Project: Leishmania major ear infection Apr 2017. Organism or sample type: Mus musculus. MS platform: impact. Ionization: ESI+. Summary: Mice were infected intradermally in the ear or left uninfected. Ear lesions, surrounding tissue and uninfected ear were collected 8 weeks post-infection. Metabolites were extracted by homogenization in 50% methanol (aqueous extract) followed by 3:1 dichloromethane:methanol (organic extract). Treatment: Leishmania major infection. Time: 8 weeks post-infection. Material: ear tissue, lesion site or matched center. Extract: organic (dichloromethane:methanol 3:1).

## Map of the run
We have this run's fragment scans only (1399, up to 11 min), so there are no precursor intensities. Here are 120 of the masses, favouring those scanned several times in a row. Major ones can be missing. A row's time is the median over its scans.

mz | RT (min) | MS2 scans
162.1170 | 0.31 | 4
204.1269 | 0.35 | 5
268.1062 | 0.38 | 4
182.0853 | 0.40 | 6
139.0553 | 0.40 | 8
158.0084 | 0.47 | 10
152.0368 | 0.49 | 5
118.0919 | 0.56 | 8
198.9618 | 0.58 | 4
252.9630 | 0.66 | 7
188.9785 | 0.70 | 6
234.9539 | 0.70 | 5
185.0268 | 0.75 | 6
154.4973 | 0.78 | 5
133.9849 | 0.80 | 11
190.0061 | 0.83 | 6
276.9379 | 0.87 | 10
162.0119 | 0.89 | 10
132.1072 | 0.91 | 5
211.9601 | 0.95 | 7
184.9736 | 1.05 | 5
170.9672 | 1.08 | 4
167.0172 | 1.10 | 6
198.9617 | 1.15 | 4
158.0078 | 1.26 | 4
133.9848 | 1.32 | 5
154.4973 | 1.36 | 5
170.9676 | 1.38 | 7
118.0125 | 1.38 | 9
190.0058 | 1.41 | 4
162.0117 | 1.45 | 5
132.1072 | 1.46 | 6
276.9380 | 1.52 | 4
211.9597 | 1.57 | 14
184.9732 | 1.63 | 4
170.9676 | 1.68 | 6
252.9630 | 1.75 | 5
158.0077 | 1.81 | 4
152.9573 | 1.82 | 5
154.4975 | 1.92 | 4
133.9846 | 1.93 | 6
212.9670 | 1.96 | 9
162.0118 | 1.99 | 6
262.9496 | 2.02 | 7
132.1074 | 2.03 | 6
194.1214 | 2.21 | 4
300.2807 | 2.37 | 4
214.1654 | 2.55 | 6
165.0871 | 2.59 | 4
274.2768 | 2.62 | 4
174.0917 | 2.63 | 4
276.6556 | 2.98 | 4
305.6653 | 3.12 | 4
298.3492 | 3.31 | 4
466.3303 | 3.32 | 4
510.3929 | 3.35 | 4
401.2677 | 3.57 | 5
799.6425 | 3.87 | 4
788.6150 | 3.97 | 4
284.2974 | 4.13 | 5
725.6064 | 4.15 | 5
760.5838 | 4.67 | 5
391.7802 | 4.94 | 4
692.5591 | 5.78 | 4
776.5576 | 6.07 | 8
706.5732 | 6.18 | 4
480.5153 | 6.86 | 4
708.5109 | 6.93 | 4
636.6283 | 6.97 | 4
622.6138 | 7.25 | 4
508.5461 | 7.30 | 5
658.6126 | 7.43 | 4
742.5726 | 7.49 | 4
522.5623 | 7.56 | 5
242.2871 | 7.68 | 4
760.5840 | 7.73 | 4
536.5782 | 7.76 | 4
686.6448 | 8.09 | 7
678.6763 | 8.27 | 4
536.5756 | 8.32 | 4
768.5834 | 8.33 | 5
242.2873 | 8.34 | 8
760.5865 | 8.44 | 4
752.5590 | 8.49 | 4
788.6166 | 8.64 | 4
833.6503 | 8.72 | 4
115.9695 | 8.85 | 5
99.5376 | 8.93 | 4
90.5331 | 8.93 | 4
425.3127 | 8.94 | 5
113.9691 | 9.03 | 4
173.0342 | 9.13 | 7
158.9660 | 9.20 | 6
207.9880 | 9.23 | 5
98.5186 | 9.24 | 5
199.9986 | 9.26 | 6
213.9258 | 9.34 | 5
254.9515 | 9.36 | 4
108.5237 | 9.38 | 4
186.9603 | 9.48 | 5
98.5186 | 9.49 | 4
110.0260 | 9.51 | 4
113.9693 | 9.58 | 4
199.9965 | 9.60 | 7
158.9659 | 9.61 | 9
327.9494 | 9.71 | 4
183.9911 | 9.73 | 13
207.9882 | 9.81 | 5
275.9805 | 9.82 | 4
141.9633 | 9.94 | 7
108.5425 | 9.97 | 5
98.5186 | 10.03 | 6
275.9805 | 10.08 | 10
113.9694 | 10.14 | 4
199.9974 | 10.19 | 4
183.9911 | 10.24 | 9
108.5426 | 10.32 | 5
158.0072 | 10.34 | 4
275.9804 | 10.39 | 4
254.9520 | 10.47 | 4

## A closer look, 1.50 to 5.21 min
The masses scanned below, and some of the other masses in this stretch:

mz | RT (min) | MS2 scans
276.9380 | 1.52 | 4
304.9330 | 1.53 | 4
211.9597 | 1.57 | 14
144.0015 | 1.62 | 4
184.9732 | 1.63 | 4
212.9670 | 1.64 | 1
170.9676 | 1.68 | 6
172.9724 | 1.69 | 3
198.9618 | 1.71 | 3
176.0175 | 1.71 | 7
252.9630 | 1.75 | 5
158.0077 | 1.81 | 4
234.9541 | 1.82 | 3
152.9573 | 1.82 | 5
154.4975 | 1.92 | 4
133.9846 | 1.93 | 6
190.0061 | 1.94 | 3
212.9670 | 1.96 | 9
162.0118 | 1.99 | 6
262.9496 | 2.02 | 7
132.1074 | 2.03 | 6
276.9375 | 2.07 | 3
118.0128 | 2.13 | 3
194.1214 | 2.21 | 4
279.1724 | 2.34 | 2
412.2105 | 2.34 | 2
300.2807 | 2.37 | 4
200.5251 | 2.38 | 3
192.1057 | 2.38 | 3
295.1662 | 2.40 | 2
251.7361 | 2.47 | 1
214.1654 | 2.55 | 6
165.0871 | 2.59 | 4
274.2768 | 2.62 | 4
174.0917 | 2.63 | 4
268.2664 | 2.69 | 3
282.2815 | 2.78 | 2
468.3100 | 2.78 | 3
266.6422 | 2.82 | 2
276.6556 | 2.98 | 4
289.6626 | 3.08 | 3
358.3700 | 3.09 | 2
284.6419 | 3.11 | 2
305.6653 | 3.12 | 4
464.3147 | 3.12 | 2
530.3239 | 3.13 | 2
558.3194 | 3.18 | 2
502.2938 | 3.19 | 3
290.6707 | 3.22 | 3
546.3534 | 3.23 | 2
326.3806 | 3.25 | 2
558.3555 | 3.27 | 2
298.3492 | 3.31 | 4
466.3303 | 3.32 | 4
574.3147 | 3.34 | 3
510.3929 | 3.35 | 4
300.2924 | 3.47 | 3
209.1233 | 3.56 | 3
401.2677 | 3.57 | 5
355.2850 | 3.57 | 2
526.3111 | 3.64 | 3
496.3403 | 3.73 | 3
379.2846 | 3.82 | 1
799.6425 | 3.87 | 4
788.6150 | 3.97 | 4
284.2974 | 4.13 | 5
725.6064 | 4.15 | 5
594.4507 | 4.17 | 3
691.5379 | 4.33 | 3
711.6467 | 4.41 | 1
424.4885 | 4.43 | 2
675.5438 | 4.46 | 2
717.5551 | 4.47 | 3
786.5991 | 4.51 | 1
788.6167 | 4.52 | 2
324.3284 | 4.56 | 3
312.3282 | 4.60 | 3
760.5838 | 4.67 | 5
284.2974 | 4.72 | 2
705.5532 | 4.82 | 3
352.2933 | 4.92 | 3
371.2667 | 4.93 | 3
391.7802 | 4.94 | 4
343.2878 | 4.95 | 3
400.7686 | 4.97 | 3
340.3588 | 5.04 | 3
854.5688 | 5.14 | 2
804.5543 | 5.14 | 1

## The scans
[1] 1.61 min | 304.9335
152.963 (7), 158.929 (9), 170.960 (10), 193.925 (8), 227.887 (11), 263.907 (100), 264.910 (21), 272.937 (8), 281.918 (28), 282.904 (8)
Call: Reads as inorganic or metal-containing ion. This scan alone may not settle the call.

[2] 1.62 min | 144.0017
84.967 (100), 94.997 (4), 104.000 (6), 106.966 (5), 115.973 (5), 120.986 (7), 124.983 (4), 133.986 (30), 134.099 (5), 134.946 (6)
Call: Reads as inorganic or metal-containing ion.

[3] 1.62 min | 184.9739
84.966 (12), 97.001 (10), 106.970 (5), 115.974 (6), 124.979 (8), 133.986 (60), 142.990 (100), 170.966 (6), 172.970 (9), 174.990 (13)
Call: Reads as inorganic or metal-containing ion.

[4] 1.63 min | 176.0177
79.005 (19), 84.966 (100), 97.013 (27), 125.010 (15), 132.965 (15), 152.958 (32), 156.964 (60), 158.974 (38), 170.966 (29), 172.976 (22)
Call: Unassigned.

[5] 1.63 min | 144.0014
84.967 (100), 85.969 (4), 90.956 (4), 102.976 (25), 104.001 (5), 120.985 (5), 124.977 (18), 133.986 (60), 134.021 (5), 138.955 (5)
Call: Reads as inorganic or metal-containing ion.

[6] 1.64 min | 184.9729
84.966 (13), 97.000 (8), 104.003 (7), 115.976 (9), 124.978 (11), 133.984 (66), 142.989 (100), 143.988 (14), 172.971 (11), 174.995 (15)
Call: Reads as inorganic or metal-containing ion.

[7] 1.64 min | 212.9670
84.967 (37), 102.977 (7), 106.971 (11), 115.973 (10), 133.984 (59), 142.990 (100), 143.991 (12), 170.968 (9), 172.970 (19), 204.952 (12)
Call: Reads as inorganic or metal-containing ion.

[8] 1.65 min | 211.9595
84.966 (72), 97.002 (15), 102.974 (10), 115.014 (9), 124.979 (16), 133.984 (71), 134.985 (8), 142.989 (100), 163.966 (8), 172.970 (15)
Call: Reads as inorganic or metal-containing ion.

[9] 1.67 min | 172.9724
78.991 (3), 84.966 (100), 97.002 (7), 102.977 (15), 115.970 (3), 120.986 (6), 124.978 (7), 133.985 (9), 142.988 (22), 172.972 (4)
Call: Reads as inorganic or metal-containing ion.

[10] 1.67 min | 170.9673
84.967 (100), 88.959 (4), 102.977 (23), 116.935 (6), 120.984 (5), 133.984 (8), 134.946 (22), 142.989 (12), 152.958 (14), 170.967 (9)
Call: Reads as inorganic or metal-containing ion.

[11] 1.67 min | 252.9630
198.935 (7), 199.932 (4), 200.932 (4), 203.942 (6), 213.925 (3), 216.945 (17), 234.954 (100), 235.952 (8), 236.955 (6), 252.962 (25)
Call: Reads as inorganic or metal-containing ion.

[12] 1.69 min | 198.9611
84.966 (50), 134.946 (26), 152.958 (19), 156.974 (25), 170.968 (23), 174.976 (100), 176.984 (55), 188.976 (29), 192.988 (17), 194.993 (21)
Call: Reads as inorganic or metal-containing ion. This scan alone may not settle the call.

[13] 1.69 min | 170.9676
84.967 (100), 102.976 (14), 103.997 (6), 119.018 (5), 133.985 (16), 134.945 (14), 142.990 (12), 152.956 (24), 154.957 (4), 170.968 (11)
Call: Reads as inorganic or metal-containing ion.

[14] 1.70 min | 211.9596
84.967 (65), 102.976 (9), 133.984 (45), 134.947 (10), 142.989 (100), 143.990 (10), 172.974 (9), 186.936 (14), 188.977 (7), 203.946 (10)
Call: Reads as inorganic or metal-containing ion.

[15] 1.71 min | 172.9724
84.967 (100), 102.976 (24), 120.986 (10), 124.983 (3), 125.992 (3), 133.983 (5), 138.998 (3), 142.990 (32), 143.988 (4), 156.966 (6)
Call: Reads as inorganic or metal-containing ion.

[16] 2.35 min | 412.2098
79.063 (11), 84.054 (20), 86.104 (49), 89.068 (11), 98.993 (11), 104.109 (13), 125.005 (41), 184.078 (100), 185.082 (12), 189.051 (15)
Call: Best ion formula, uncertain: C17H35NO8P+. Much of the strong signal is not assigned to this ion.

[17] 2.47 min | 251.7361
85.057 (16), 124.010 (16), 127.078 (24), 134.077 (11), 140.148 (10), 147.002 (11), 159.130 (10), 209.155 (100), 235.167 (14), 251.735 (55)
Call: No annotation.

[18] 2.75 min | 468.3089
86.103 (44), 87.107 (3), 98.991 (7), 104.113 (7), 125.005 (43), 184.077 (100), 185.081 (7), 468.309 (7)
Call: The ion is C22H47NO7P+.

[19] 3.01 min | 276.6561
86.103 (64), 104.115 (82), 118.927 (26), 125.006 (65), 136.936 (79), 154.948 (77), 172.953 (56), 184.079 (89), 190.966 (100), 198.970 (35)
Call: Reads as inorganic or metal-containing ion. This scan alone may not settle the call.

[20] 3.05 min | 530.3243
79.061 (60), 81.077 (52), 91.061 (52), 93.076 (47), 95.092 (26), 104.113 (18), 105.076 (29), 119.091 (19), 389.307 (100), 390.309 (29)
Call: Precursor ion composition C27H49NO7P+; no structure assigned.

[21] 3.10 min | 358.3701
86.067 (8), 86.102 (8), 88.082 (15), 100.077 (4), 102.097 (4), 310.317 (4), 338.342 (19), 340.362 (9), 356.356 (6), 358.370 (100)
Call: Best ion formula, uncertain: C22H48NO2+. This scan alone may not settle the call.

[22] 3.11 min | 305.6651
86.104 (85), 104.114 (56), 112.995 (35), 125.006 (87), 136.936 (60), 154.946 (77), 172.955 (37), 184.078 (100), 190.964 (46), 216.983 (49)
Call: Unknown.

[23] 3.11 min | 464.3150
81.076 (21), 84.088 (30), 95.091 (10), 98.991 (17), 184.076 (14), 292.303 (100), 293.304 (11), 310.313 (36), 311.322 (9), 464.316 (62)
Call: C23H47NO6P+; most likely C23H46NO6P as [M+H]+. No structure assigned.

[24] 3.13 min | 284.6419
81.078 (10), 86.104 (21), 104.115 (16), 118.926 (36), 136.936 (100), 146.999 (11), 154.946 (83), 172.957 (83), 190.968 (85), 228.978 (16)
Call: Reads as inorganic or metal-containing ion.

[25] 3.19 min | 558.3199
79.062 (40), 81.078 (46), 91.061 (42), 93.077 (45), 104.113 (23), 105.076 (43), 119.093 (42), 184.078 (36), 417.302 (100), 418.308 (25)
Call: Best ion formula, uncertain: C28H49NO8P+. This spectrum alone may not be enough to confirm it.

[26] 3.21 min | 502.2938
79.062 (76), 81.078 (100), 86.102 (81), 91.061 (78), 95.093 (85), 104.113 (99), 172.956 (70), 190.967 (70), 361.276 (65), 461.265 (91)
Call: Fragments: 461.265 C23H42O7P+, 361.276 C23H37O3+. Formula only (level 4): ion C25H45NO7P+; adduct uncertain.

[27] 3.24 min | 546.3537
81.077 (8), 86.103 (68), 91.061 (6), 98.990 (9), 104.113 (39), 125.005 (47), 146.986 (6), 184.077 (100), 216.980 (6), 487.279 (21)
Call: Likely the lipid LPC 20:3 (C28H52NO7P, [M+H]+). Much of the strong signal is not assigned to this ion.

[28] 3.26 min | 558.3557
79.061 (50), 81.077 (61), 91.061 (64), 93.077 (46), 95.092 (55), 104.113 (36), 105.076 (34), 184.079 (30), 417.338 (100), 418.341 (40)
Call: The ion is C29H53NO7P+. This scan alone may not settle the call. Much of the strong signal is not assigned to this ion.

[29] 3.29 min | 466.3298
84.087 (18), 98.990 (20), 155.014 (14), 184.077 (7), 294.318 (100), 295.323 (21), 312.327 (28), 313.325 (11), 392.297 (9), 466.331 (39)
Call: Fragment formulas: 392.297 C20H43NO4P+, 312.327 C20H42NO+, 294.318 C20H40N+. C23H49NO6P+; most likely C23H48NO6P as [M+H]+. No structure assigned.
Chance of each structure for C23H48NO6P [M+H]+:
- 9% CCCCCCCCC=CCCCCCCCCNCCOP(=O)(O)OCC(O)CO (in silico)
- 91% other

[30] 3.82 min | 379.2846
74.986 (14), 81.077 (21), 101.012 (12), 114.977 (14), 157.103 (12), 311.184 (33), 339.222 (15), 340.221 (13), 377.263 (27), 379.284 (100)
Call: No confident match or formula.

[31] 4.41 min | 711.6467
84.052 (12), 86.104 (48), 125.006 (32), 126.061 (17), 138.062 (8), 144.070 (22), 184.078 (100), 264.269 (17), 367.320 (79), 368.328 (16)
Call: Best ion formula, uncertain: C42H88NaO6+. This scan alone may not settle the call. Much of the strong signal is not assigned to this ion.

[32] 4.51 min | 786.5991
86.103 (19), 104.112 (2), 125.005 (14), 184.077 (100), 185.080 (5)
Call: The ion is C44H85NO8P+. Likely class: Glycerophospholipids. This scan alone may not settle the call.

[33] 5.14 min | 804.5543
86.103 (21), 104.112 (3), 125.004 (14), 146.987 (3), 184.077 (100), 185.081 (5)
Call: [M+H]+ of PC 38:7, C46H78NO8P.

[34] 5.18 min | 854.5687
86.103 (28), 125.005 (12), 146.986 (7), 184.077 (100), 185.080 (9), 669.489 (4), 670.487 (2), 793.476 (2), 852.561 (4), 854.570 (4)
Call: C50H81NO8P+; most likely C50H80NO8P as [M+H]+. No structure assigned.

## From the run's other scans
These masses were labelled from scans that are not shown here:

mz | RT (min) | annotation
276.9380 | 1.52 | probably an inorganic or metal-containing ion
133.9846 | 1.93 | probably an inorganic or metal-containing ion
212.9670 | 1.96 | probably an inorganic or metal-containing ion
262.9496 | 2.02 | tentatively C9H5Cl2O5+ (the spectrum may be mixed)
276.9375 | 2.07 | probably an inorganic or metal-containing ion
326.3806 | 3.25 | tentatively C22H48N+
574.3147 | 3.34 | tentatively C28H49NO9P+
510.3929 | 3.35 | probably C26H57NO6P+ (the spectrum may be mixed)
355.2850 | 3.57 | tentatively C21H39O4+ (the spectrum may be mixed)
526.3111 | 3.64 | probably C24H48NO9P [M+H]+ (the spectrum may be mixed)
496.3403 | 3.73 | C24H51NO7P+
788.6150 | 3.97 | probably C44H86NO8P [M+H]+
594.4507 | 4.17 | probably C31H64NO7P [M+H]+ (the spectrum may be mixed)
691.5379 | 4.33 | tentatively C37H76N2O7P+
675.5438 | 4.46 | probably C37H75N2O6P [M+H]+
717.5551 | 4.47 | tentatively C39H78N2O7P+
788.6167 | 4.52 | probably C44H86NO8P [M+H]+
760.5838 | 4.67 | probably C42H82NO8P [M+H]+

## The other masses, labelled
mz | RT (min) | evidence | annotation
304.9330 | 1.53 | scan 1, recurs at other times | probably an inorganic or metal-containing ion (perhaps background, or a peak's tail)
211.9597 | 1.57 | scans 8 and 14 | probably an inorganic or metal-containing ion
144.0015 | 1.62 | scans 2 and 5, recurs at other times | probably an inorganic or metal-containing ion (perhaps background, or a peak's tail)
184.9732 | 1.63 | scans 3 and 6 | probably an inorganic or metal-containing ion
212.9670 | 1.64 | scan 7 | probably an inorganic or metal-containing ion
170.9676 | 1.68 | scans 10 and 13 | probably an inorganic or metal-containing ion
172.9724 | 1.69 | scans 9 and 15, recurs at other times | probably an inorganic or metal-containing ion (perhaps background, or a peak's tail)
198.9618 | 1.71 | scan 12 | probably an inorganic or metal-containing ion
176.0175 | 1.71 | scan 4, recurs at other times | no label (perhaps background, or a peak's tail)
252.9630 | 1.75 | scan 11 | probably an inorganic or metal-containing ion
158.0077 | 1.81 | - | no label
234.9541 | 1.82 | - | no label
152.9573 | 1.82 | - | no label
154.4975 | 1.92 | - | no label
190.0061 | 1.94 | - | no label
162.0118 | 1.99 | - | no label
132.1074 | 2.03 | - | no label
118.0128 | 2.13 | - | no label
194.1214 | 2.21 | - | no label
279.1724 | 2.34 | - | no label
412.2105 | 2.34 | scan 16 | tentatively C17H35NO8P+ (the spectrum may be mixed)
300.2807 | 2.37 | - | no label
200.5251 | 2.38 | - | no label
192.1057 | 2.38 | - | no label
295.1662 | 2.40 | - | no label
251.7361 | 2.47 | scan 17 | no label
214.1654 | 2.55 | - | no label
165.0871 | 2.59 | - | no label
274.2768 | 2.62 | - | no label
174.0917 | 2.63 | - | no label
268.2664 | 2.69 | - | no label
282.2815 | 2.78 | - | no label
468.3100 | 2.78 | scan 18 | C22H47NO7P+
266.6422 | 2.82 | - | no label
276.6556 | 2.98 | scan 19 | probably an inorganic or metal-containing ion
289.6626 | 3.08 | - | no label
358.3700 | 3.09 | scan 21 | tentatively C22H48NO2+
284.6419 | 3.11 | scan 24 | probably an inorganic or metal-containing ion
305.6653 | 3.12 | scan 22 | no label
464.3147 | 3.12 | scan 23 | probably C23H46NO6P [M+H]+
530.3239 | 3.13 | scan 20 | C27H49NO7P+
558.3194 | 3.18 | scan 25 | tentatively C28H49NO8P+
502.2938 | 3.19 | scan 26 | C25H45NO7P+
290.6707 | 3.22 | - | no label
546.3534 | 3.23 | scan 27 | likely LPC 20:3, C28H52NO7P [M+H]+ (the spectrum may be mixed)
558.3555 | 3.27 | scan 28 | probably C29H53NO7P+ (the spectrum may be mixed)
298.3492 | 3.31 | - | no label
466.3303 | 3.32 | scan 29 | probably C23H48NO6P [M+H]+
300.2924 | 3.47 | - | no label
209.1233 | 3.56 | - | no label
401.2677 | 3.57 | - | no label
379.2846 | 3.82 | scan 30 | no label
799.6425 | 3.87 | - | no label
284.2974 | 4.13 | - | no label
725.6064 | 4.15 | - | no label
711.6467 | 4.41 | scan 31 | tentatively C42H88NaO6+ (the spectrum may be mixed)
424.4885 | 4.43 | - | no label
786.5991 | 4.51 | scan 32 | probably C44H85NO8P+
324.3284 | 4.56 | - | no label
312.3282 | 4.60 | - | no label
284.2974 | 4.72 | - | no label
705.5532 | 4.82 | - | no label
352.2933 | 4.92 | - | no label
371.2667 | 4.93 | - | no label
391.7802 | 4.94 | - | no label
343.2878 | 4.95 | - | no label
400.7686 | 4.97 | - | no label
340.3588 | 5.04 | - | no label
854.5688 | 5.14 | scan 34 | probably C50H80NO8P [M+H]+
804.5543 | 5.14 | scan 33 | PC 38:7, C46H78NO8P [M+H]+